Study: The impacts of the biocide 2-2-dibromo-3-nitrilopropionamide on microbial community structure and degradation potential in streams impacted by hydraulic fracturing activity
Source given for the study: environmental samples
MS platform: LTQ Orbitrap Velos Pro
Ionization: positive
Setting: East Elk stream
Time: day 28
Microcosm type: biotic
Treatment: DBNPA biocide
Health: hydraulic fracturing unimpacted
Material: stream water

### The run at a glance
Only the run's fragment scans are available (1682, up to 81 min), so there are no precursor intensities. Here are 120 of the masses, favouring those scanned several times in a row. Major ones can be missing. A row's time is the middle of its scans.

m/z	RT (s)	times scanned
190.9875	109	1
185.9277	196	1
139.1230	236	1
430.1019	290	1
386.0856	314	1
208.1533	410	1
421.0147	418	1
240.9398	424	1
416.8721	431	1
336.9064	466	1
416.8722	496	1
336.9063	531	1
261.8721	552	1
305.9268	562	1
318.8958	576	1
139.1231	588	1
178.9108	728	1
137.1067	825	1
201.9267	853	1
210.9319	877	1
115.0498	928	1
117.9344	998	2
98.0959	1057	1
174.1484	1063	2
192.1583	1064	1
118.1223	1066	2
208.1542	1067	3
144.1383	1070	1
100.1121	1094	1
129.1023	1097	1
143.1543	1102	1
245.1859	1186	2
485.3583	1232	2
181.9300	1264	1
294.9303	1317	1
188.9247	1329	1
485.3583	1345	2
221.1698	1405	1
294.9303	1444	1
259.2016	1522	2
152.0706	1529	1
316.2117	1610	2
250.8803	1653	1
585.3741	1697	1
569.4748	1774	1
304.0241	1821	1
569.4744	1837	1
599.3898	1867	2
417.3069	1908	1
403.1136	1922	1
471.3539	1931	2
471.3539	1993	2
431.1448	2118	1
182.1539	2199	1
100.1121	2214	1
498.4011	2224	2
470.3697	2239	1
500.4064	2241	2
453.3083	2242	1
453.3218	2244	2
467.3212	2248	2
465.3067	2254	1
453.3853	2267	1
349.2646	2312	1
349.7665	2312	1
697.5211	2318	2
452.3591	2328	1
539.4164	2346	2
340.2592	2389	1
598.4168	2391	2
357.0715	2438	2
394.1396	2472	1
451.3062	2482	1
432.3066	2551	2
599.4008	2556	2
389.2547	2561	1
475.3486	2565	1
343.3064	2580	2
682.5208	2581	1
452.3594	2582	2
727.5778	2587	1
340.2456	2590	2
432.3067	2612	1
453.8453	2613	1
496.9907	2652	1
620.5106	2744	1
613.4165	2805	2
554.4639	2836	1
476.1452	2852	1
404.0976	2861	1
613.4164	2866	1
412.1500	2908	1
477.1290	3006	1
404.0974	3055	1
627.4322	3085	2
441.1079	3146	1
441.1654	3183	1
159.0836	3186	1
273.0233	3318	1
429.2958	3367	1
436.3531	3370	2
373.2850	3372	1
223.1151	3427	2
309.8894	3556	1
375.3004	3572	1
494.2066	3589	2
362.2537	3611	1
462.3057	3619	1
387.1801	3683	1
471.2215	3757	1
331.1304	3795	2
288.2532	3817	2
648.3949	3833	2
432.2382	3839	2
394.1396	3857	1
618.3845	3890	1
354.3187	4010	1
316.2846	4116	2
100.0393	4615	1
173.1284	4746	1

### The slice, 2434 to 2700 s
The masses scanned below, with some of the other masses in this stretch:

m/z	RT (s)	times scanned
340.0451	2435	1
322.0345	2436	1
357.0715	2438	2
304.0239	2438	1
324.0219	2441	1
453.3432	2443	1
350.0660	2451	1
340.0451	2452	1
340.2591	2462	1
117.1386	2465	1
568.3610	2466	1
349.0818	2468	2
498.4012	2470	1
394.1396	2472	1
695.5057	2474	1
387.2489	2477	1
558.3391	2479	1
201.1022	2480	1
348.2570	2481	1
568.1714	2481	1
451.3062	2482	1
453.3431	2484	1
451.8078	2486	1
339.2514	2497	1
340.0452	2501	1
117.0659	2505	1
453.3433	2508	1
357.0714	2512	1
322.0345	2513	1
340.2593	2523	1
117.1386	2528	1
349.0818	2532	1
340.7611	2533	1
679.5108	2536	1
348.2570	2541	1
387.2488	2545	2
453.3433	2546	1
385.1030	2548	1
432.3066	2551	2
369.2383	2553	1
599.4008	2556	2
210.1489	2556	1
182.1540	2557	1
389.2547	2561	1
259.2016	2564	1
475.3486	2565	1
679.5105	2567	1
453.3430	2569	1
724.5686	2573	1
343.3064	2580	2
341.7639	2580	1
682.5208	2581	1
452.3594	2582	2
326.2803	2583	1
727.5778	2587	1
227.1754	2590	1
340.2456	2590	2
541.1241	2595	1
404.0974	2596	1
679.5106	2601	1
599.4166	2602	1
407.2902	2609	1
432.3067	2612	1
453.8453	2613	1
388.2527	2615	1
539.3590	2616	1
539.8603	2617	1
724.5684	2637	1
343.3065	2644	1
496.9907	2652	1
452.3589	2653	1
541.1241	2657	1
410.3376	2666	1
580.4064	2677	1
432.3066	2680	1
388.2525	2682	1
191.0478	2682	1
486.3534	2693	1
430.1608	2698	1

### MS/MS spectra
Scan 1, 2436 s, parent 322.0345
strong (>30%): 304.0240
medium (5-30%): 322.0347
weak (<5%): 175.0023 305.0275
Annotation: Mass differences fit H2O to 304.0240. Formula candidates: C9H12N3O8S+ 0.22. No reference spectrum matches.

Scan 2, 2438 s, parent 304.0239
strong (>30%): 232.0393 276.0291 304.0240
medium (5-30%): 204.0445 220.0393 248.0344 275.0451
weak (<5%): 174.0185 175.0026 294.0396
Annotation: Reads as metal adduct ion.

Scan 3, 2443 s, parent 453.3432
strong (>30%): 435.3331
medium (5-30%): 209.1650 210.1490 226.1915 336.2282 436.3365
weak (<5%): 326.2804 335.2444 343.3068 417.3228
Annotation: Tentatively O=C1CCCCC(=O)NCCCCCCNC(=O)CCCCC(=O)NCCCCCCN1 (C24H44N4O4, [M+H]+). Likely class: Lactams.
Peak formulas, by exact mass: 209.1650 C12H21N2O+; 210.1490 C12H20NO2+; 226.1915 C12H24N3O+; 336.2282 C18H30N3O3+; 417.3228 C24H41N4O2+ (loss of 2 H2O); 435.3331 C24H43N4O3+ (loss of H2O)
Candidates for C24H44N4O4 [M+H]+, with the chance of each: O=C1CCCCC(=O)NCCCCCCNC(=O)CCCCC(=O)NCCCCCCN1 (0.65); O=C1CCCCCNC(=O)CCCCCNC(=O)CCCCCNC(=O)CCCCCN1 (0.08); something else (0.27)

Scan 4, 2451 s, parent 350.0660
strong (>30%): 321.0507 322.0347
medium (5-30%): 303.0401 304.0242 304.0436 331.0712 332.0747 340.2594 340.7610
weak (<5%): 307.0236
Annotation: Mass differences fit C2H4 to 322.0347, C2H6O to 304.0242. Formula: undetermined. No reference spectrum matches.

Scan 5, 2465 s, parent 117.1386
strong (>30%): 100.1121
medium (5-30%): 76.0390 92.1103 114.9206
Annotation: C6H17N2+; most likely C6H16N2 as [M+H]+. No structure assigned. Likely class: Organonitrogen compounds.
Peak formulas, by exact mass: 100.1121 C6H14N+ (loss of NH3)
Candidates for C6H16N2 [M+H]+, with the chance of each: 1,6-Hexanediamine, NCCCCCCN (0.31); N',N'-diethylethane-1,2-diamine, CCN(CC)CCN (0.05); something else (0.64)

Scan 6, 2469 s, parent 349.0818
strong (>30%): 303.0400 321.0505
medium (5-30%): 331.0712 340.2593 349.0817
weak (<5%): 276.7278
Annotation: Mass differences fit H2O to 331.0712, C2H4 to 321.0505, C2H6O to 303.0400. Formula candidates: C19H13N2O5+ 0.51; C17H18O6P+ 0.18. Top candidate: [M+H]+ of C19H12N2O5. Under C19H13N2O5+: assigned product ions: 331.0712 C19H11N2O4+, 321.0505 C17H9N2O5+. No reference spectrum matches.

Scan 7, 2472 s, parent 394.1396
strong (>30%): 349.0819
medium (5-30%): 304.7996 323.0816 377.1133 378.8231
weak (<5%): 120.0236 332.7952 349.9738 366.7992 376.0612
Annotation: C21H20N3O5+; most likely C21H19N3O5 as [M+H]+. No structure assigned.
Peak formulas, by exact mass: 323.0816 C21H11N2O2+; 349.0819 C19H13N2O5+ (loss of C2H7N); 377.1133 C21H17N2O5+ (loss of NH3)

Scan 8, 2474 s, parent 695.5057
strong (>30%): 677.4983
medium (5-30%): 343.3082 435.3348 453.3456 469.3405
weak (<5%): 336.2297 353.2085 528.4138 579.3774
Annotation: Best ion formula, uncertain: C36H67N6O7+.
Peak formulas, by exact mass: 435.3348 C24H43N4O3+; 453.3456 C24H45N4O4+; 469.3405 C24H45N4O5+; 579.3774 C30H51N4O7+; 677.4983 C36H65N6O6+ (loss of H2O)

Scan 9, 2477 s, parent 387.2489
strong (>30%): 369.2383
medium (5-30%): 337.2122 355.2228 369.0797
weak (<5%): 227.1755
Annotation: C19H35N2O6+; most likely C19H34N2O6 as [M+H]+. No structure assigned.
Peak formulas, by exact mass: 337.2122 C18H29N2O4+; 355.2228 C18H31N2O5+ (loss of CH4O); 369.2383 C19H33N2O5+ (loss of H2O)
Candidates for C19H34N2O6 [M+H]+, with the chance of each: COC(=O)CCCCC(=O)NCCCCCCNC(=O)CCCCC(=O)O (in silico) (0.14); something else (0.86)

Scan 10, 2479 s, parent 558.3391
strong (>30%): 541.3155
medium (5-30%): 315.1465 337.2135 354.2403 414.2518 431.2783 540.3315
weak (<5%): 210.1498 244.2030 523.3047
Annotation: Best ion formula, uncertain: C28H44N7O5+.
Peak formulas, by exact mass: 540.3315 C28H42N7O4+ (loss of H2O); 541.3155 C28H41N6O5+ (loss of NH3)

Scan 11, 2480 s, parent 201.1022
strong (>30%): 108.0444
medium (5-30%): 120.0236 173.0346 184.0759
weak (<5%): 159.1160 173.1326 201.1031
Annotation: Mass differences fit NH3 to 184.0759. Formula candidates: C12H13N2O+ 0.95. Top candidate: [M+H]+ of C12H12N2O. Under C12H13N2O+: assigned product ions: 184.0759 C12H10NO+, 108.0444 C6H6NO+. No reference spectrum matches.

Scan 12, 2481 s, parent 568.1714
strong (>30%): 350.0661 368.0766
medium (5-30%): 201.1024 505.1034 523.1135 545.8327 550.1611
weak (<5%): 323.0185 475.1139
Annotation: Mass differences fit H2O to 550.1611, C2H7N to 523.1135. Formula candidates: C31H26N3O8+ 0.22. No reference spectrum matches.

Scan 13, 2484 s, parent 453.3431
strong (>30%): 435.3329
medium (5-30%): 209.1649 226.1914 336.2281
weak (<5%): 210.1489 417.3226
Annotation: Tentatively O=C1CCCCC(=O)NCCCCCCNC(=O)CCCCC(=O)NCCCCCCN1 (C24H44N4O4, [M+H]+). Likely class: Lactams.
Peak formulas, by exact mass: 209.1649 C12H21N2O+; 226.1914 C12H24N3O+; 336.2281 C18H30N3O3+; 435.3329 C24H43N4O3+ (loss of H2O)
Candidates for C24H44N4O4 [M+H]+, with the chance of each: O=C1CCCCC(=O)NCCCCCCNC(=O)CCCCC(=O)NCCCCCCN1 (0.64); O=C1CCCCCNC(=O)CCCCCNC(=O)CCCCCNC(=O)CCCCCN1 (0.08); something else (0.28)

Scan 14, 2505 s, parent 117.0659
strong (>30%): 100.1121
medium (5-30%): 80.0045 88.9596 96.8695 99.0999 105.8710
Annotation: C4H9N2O2+; most likely C4H8N2O2 as [M+H]+. No structure assigned. Some main peaks are unassigned, so the spectrum may be mixed.

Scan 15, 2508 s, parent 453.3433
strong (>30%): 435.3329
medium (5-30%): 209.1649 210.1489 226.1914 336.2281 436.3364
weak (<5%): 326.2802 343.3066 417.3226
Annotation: Tentatively O=C1CCCCC(=O)NCCCCCCNC(=O)CCCCC(=O)NCCCCCCN1 (C24H44N4O4, [M+H]+). Likely class: Lactams.
Peak formulas, by exact mass: 209.1649 C12H21N2O+; 210.1489 C12H20NO2+; 226.1914 C12H24N3O+; 336.2281 C18H30N3O3+; 417.3226 C24H41N4O2+ (loss of 2 H2O); 435.3329 C24H43N4O3+ (loss of H2O)
Candidates for C24H44N4O4 [M+H]+, with the chance of each: O=C1CCCCC(=O)NCCCCCCNC(=O)CCCCC(=O)NCCCCCCN1 (0.65); O=C1CCCCCNC(=O)CCCCCNC(=O)CCCCCNC(=O)CCCCCN1 (0.08); something else (0.27)

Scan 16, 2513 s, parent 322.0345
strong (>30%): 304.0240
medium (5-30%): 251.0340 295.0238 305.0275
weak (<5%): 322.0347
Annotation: Mass differences fit H2O to 304.0240, HCN to 295.0238. Formula candidates: C9H12N3O8S+ 0.24. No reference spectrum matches.

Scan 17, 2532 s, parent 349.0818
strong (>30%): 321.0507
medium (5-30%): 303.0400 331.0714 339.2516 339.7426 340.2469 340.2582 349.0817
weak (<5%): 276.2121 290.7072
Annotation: Mass differences fit H2O to 331.0714, C2H4 to 321.0507, C2H6O to 303.0400. Formula candidates: C19H13N2O5+ 0.51; C17H18O6P+ 0.45. Top candidate: [M+H]+ of C19H12N2O5. Under C19H13N2O5+: assigned ions: 331.0714 C19H11N2O4+, 321.0507 C17H9N2O5+. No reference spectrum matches.

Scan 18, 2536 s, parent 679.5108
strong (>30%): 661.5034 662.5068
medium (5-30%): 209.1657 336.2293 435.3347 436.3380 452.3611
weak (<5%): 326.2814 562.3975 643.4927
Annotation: C36H67N6O6+; most likely C36H66N6O6 as [M+H]+. No structure assigned.
Peak formulas, by exact mass: 209.1657 C12H21N2O+; 326.2814 C18H36N3O2+; 336.2293 C18H30N3O3+; 435.3347 C24H43N4O3+; 452.3611 C24H46N5O3+; 562.3975 C30H52N5O5+; 643.4927 C36H63N6O4+ (loss of 2 H2O); 661.5034 C36H65N6O5+ (loss of H2O)
Candidates for C36H66N6O6 [M+H]+, with the chance of each: O=C1CCCCC(=O)NCCCCCCNC(=O)CCCCC(=O)NCCCCCCNC(=O)CCCCC(=O)NCCCCCCN1 (0.16); something else (0.84)

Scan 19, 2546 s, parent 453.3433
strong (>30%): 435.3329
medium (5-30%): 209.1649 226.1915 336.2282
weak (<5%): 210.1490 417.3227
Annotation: Tentatively O=C1CCCCC(=O)NCCCCCCNC(=O)CCCCC(=O)NCCCCCCN1 (C24H44N4O4, [M+H]+). Likely class: Lactams.
Peak formulas, by exact mass: 209.1649 C12H21N2O+; 226.1915 C12H24N3O+; 336.2282 C18H30N3O3+; 435.3329 C24H43N4O3+ (loss of H2O)
Candidates for C24H44N4O4 [M+H]+, with the chance of each: O=C1CCCCC(=O)NCCCCCCNC(=O)CCCCC(=O)NCCCCCCN1 (0.64); O=C1CCCCCNC(=O)CCCCCNC(=O)CCCCCNC(=O)CCCCCN1 (0.08); something else (0.28)

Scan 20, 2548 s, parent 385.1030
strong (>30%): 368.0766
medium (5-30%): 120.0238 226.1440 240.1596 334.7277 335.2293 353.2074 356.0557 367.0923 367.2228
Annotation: Mass differences fit NH3 to 368.0766, H2O to 367.0923. Formula: undetermined. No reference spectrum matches.

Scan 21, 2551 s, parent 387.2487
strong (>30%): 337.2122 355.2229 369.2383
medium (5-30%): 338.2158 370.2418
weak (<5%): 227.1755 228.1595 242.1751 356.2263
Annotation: C19H35N2O6+; most likely C19H34N2O6 as [M+H]+. No structure assigned.
Peak formulas, by exact mass: 337.2122 C18H29N2O4+; 355.2229 C18H31N2O5+ (loss of CH4O); 369.2383 C19H33N2O5+ (loss of H2O)
Candidates for C19H34N2O6 [M+H]+, with the chance of each: COC(=O)CCCCC(=O)NCCCCCCNC(=O)CCCCC(=O)O (in silico) (0.14); something else (0.86)

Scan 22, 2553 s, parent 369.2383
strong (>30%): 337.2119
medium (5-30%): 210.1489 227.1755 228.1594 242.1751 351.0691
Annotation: C19H33N2O5+; most likely C19H32N2O5 as [M+H]+. No structure assigned.
Peak formulas, by exact mass: 210.1489 C12H20NO2+; 227.1755 C12H23N2O2+; 228.1594 C12H22NO3+; 242.1751 C13H24NO3+; 337.2119 C18H29N2O4+ (loss of CH4O)

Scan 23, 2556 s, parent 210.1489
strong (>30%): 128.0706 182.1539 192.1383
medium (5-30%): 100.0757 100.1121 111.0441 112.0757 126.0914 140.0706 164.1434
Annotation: Composition C12H20NO2+; not identified further.
Peak formulas, by exact mass: 100.0757 C5H10NO+; 100.1121 C6H14N+; 111.0441 C6H7O2+ (loss of C6H13N); 112.0757 C6H10NO+ (loss of C6H10O); 126.0914 C7H12NO+ (loss of C5H8O); 128.0706 C6H10NO2+ (loss of C6H10); 140.0706 C7H10NO2+ (loss of C5H10); 164.1434 C11H18N+ (loss of CH2O2); 182.1539 C11H20NO+ (loss of CO); 192.1383 C12H18NO+ (loss of H2O)

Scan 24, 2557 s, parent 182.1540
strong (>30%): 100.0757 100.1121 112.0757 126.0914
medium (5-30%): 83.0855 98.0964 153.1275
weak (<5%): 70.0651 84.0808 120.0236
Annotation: C11H20NO+; most likely C11H19NO as [M+H]+. No structure assigned.
Peak formulas, by exact mass: 83.0855 C6H11+ (loss of C5H9NO); 84.0808 C5H10N+ (loss of C6H10O); 98.0964 C6H12N+ (loss of C5H8O); 100.0757 C5H10NO+ (loss of C6H10); 100.1121 C6H14N+ (loss of C5H6O); 112.0757 C6H10NO+ (loss of C5H10); 126.0914 C7H12NO+ (loss of C4H8); 153.1275 C10H17O+ (loss of CH3N)

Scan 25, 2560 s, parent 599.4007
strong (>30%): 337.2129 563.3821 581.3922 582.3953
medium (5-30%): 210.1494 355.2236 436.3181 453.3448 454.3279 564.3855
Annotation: C30H55N4O8+; most likely C30H54N4O8 as [M+H]+. No structure assigned.
Peak formulas, by exact mass: 210.1494 C12H20NO2+; 337.2129 C18H29N2O4+; 355.2236 C18H31N2O5+; 453.3448 C24H45N4O4+; 454.3279 C24H44N3O5+; 563.3821 C30H51N4O6+ (loss of 2 H2O); 581.3922 C30H53N4O7+ (loss of H2O)
Candidates for C30H54N4O8 [M+H]+, with the chance of each: O=C(O)CCCCC(=O)NCCCCCCNC(=O)CCCCC(=O)NCCCCCCNC(=O)CCCCC(=O)O (in silico) (0.13); O=C(O)CCCCCNC(=O)CCCCCNC(=O)CCCCCNC(=O)CCCCCNC(=O)CCCCC(=O)O (0.05); O=C(O)CCCCCNC(=O)CCCCCNC(=O)CCCCC(=O)NCCCCCC(=O)NCCCCCC(=O)O (0.03); something else (0.79)

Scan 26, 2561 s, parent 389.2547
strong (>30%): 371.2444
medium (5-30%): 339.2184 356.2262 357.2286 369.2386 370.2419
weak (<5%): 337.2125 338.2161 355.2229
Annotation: Mass differences fit H2O to 371.2444, CH4O to 357.2286. Formula candidates: C20H37O7+ 0.67; C21H33N4O3+ 0.22. Top candidate: [M+H]+ of C20H36O7. Under C20H37O7+: fragment formulas: 371.2444 C20H35O6+, 357.2286 C19H33O6+, 339.2184 C19H31O5+. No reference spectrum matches.

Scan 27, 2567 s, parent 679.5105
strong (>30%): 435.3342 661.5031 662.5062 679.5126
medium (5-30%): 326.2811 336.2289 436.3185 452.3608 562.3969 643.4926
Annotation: C36H67N6O6+; most likely C36H66N6O6 as [M+H]+. No structure assigned.
Peak formulas, by exact mass: 326.2811 C18H36N3O2+; 336.2289 C18H30N3O3+; 435.3342 C24H43N4O3+; 436.3185 C24H42N3O4+; 452.3608 C24H46N5O3+; 562.3969 C30H52N5O5+; 643.4926 C36H63N6O4+ (loss of 2 H2O); 661.5031 C36H65N6O5+ (loss of H2O); 662.5062 C36H66N6O5+•; 679.5126 C36H67N6O6+ precursor
Candidates for C36H66N6O6 [M+H]+, with the chance of each: O=C1CCCCC(=O)NCCCCCCNC(=O)CCCCC(=O)NCCCCCCNC(=O)CCCCC(=O)NCCCCCCN1 (0.17); something else (0.83)

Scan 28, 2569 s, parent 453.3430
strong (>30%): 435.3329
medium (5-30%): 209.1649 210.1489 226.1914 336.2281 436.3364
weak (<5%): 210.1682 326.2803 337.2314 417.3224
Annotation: Tentatively O=C1CCCCC(=O)NCCCCCCNC(=O)CCCCC(=O)NCCCCCCN1 (C24H44N4O4, [M+H]+). Likely class: Lactams.
Peak formulas, by exact mass: 209.1649 C12H21N2O+; 210.1489 C12H20NO2+; 226.1914 C12H24N3O+; 336.2281 C18H30N3O3+; 417.3224 C24H41N4O2+ (loss of 2 H2O); 435.3329 C24H43N4O3+ (loss of H2O)
Candidates for C24H44N4O4 [M+H]+, with the chance of each: O=C1CCCCC(=O)NCCCCCCNC(=O)CCCCC(=O)NCCCCCCN1 (0.65); O=C1CCCCCNC(=O)CCCCCNC(=O)CCCCCNC(=O)CCCCCN1 (0.08); something else (0.27)

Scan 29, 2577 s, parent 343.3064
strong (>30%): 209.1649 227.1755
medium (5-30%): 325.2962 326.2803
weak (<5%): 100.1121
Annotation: Composition C18H39N4O2+; not identified further. Some main peaks are unassigned, so the spectrum may be mixed.

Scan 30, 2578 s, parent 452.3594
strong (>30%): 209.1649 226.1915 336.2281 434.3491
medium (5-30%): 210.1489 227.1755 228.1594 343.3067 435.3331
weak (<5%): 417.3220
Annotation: C24H46N5O3+; most likely C24H45N5O3 as [M+H]+. No structure assigned.
Peak formulas, by exact mass: 209.1649 C12H21N2O+; 210.1489 C12H20NO2+; 226.1915 C12H24N3O+; 227.1755 C12H23N2O2+; 228.1594 C12H22NO3+; 336.2281 C18H30N3O3+; 343.3067 C18H39N4O2+; 434.3491 C24H44N5O2+ (loss of H2O); 435.3331 C24H43N4O3+ (loss of NH3)

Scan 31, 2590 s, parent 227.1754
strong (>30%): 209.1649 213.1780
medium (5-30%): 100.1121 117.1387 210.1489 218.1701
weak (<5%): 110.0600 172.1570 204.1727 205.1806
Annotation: C12H23N2O2+; most likely C12H22N2O2 as [M+H]+. No structure assigned.
Peak formulas, by exact mass: 100.1121 C6H14N+; 117.1387 C6H17N2+; 209.1649 C12H21N2O+ (loss of H2O); 210.1489 C12H20NO2+ (loss of NH3)
Candidates for C12H22N2O2 [M+H]+, with the chance of each: 1,8-diazacyclotetradecane-2,7-dione, O=C1CCCCC(=O)NCCCCCCN1 (0.11); something else (0.89)

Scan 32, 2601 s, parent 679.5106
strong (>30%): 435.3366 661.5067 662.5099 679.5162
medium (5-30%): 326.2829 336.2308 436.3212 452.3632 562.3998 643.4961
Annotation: C36H67N6O6+; most likely C36H66N6O6 as [M+H]+. No structure assigned.
Peak formulas, by exact mass: 326.2829 C23H36N+; 435.3366 C26H45NO4+•; 436.3212 C26H44O5+•; 662.5099 C36H66N6O5+•; 679.5162 C36H67N6O6+ precursor
Candidates for C36H66N6O6 [M+H]+, with the chance of each: O=C1CCCCC(=O)NCCCCCCNC(=O)CCCCC(=O)NCCCCCCNC(=O)CCCCC(=O)NCCCCCCN1 (0.17); something else (0.83)

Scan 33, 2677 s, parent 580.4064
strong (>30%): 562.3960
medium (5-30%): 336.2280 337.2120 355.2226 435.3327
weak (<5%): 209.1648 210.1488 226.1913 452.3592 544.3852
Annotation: Mass differences fit H2O to 562.3960. Formula: undetermined. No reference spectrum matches.

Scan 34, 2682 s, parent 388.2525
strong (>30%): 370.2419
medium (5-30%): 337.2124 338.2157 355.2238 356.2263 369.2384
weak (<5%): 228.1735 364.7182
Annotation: Mass differences fit H2O to 370.2419, CH4O to 356.2263. Formula candidates: C20H38NO4S+ 0.32. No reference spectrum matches.

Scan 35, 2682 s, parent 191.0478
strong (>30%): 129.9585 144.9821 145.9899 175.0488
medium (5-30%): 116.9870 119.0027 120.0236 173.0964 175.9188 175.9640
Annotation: Reads as metal adduct ion.

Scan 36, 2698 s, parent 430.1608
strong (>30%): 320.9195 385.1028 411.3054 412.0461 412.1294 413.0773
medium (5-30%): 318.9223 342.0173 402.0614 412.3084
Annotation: Best ion formula, uncertain: C21H24N3O7+. Some main peaks are unassigned, so the spectrum may be mixed.

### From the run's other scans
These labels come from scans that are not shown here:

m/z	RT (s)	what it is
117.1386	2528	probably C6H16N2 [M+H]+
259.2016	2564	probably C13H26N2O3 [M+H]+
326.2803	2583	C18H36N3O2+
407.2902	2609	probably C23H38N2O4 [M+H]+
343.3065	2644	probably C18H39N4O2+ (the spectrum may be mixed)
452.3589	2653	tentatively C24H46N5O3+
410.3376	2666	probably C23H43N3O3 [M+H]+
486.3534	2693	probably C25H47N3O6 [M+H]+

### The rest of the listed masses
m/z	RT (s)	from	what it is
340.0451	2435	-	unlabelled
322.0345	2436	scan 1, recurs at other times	unlabelled (perhaps background, or a peak's tail)
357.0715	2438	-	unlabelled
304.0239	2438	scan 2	probably a metal adduct ion
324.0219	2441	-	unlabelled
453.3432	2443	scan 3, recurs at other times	tentatively O=C1CCCCC(=O)NCCCCCCNC(=O)CCCCC(=O)NCCCCCCN1, C24H44N4O4 [M+H]+, usually a lab contaminant (perhaps background, or a peak's tail)
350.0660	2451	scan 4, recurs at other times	unlabelled (perhaps background, or a peak's tail)
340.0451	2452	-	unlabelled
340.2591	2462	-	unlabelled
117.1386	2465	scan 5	probably C6H16N2 [M+H]+
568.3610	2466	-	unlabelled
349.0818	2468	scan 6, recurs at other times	unlabelled (perhaps background, or a peak's tail)
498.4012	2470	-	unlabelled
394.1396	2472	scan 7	probably C21H19N3O5 [M+H]+
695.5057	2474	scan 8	tentatively C36H67N6O7+
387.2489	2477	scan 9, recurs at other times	probably C19H34N2O6 [M+H]+ (perhaps background, or a peak's tail)
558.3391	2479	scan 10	tentatively C28H44N7O5+
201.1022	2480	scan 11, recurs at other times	unlabelled (perhaps background, or a peak's tail)
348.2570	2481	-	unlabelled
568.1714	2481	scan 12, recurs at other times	unlabelled (perhaps background, or a peak's tail)
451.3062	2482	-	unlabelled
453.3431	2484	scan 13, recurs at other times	tentatively O=C1CCCCC(=O)NCCCCCCNC(=O)CCCCC(=O)NCCCCCCN1, C24H44N4O4 [M+H]+, usually a lab contaminant (perhaps background, or a peak's tail)
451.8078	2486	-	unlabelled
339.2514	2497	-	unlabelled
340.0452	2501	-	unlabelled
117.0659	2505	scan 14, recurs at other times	probably C4H8N2O2 [M+H]+ (the spectrum may be mixed) (perhaps background, or a peak's tail)
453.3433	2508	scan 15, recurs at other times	tentatively O=C1CCCCC(=O)NCCCCCCNC(=O)CCCCC(=O)NCCCCCCN1, C24H44N4O4 [M+H]+, usually a lab contaminant (perhaps background, or a peak's tail)
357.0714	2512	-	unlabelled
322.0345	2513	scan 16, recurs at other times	unlabelled (perhaps background, or a peak's tail)
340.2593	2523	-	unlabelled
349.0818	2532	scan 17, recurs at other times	unlabelled (perhaps background, or a peak's tail)
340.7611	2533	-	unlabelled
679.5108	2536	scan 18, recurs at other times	probably C36H66N6O6 [M+H]+ (perhaps background, or a peak's tail)
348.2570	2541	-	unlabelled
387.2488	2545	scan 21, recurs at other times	probably C19H34N2O6 [M+H]+ (perhaps background, or a peak's tail)
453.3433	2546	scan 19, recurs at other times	tentatively O=C1CCCCC(=O)NCCCCCCNC(=O)CCCCC(=O)NCCCCCCN1, C24H44N4O4 [M+H]+, usually a lab contaminant (perhaps background, or a peak's tail)
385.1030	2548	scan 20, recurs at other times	unlabelled (perhaps background, or a peak's tail)
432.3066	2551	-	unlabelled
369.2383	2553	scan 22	probably C19H32N2O5 [M+H]+
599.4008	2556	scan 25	probably C30H54N4O8 [M+H]+
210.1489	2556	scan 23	C12H20NO2+
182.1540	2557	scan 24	probably C11H19NO [M+H]+
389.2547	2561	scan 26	unlabelled
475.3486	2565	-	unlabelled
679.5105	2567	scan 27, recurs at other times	probably C36H66N6O6 [M+H]+ (perhaps background, or a peak's tail)
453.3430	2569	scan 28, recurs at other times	tentatively O=C1CCCCC(=O)NCCCCCCNC(=O)CCCCC(=O)NCCCCCCN1, C24H44N4O4 [M+H]+, usually a lab contaminant (perhaps background, or a peak's tail)
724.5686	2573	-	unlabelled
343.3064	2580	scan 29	probably C18H39N4O2+ (the spectrum may be mixed)
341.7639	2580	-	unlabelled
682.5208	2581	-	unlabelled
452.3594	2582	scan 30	probably C24H45N5O3 [M+H]+
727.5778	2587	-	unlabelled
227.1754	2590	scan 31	probably C12H22N2O2 [M+H]+
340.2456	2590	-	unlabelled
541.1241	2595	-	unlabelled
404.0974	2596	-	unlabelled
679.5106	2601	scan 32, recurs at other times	probably C36H66N6O6 [M+H]+ (perhaps background, or a peak's tail)
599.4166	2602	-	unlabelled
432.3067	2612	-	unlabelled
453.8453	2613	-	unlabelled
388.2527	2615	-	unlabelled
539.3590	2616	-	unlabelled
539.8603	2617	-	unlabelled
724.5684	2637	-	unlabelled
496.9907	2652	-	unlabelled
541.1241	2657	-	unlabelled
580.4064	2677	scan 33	unlabelled
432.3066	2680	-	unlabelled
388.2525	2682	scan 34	unlabelled
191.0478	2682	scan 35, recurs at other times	probably a metal adduct ion (perhaps background, or a peak's tail)
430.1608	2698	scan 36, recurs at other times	tentatively C21H24N3O7+ (the spectrum may be mixed) (perhaps background, or a peak's tail)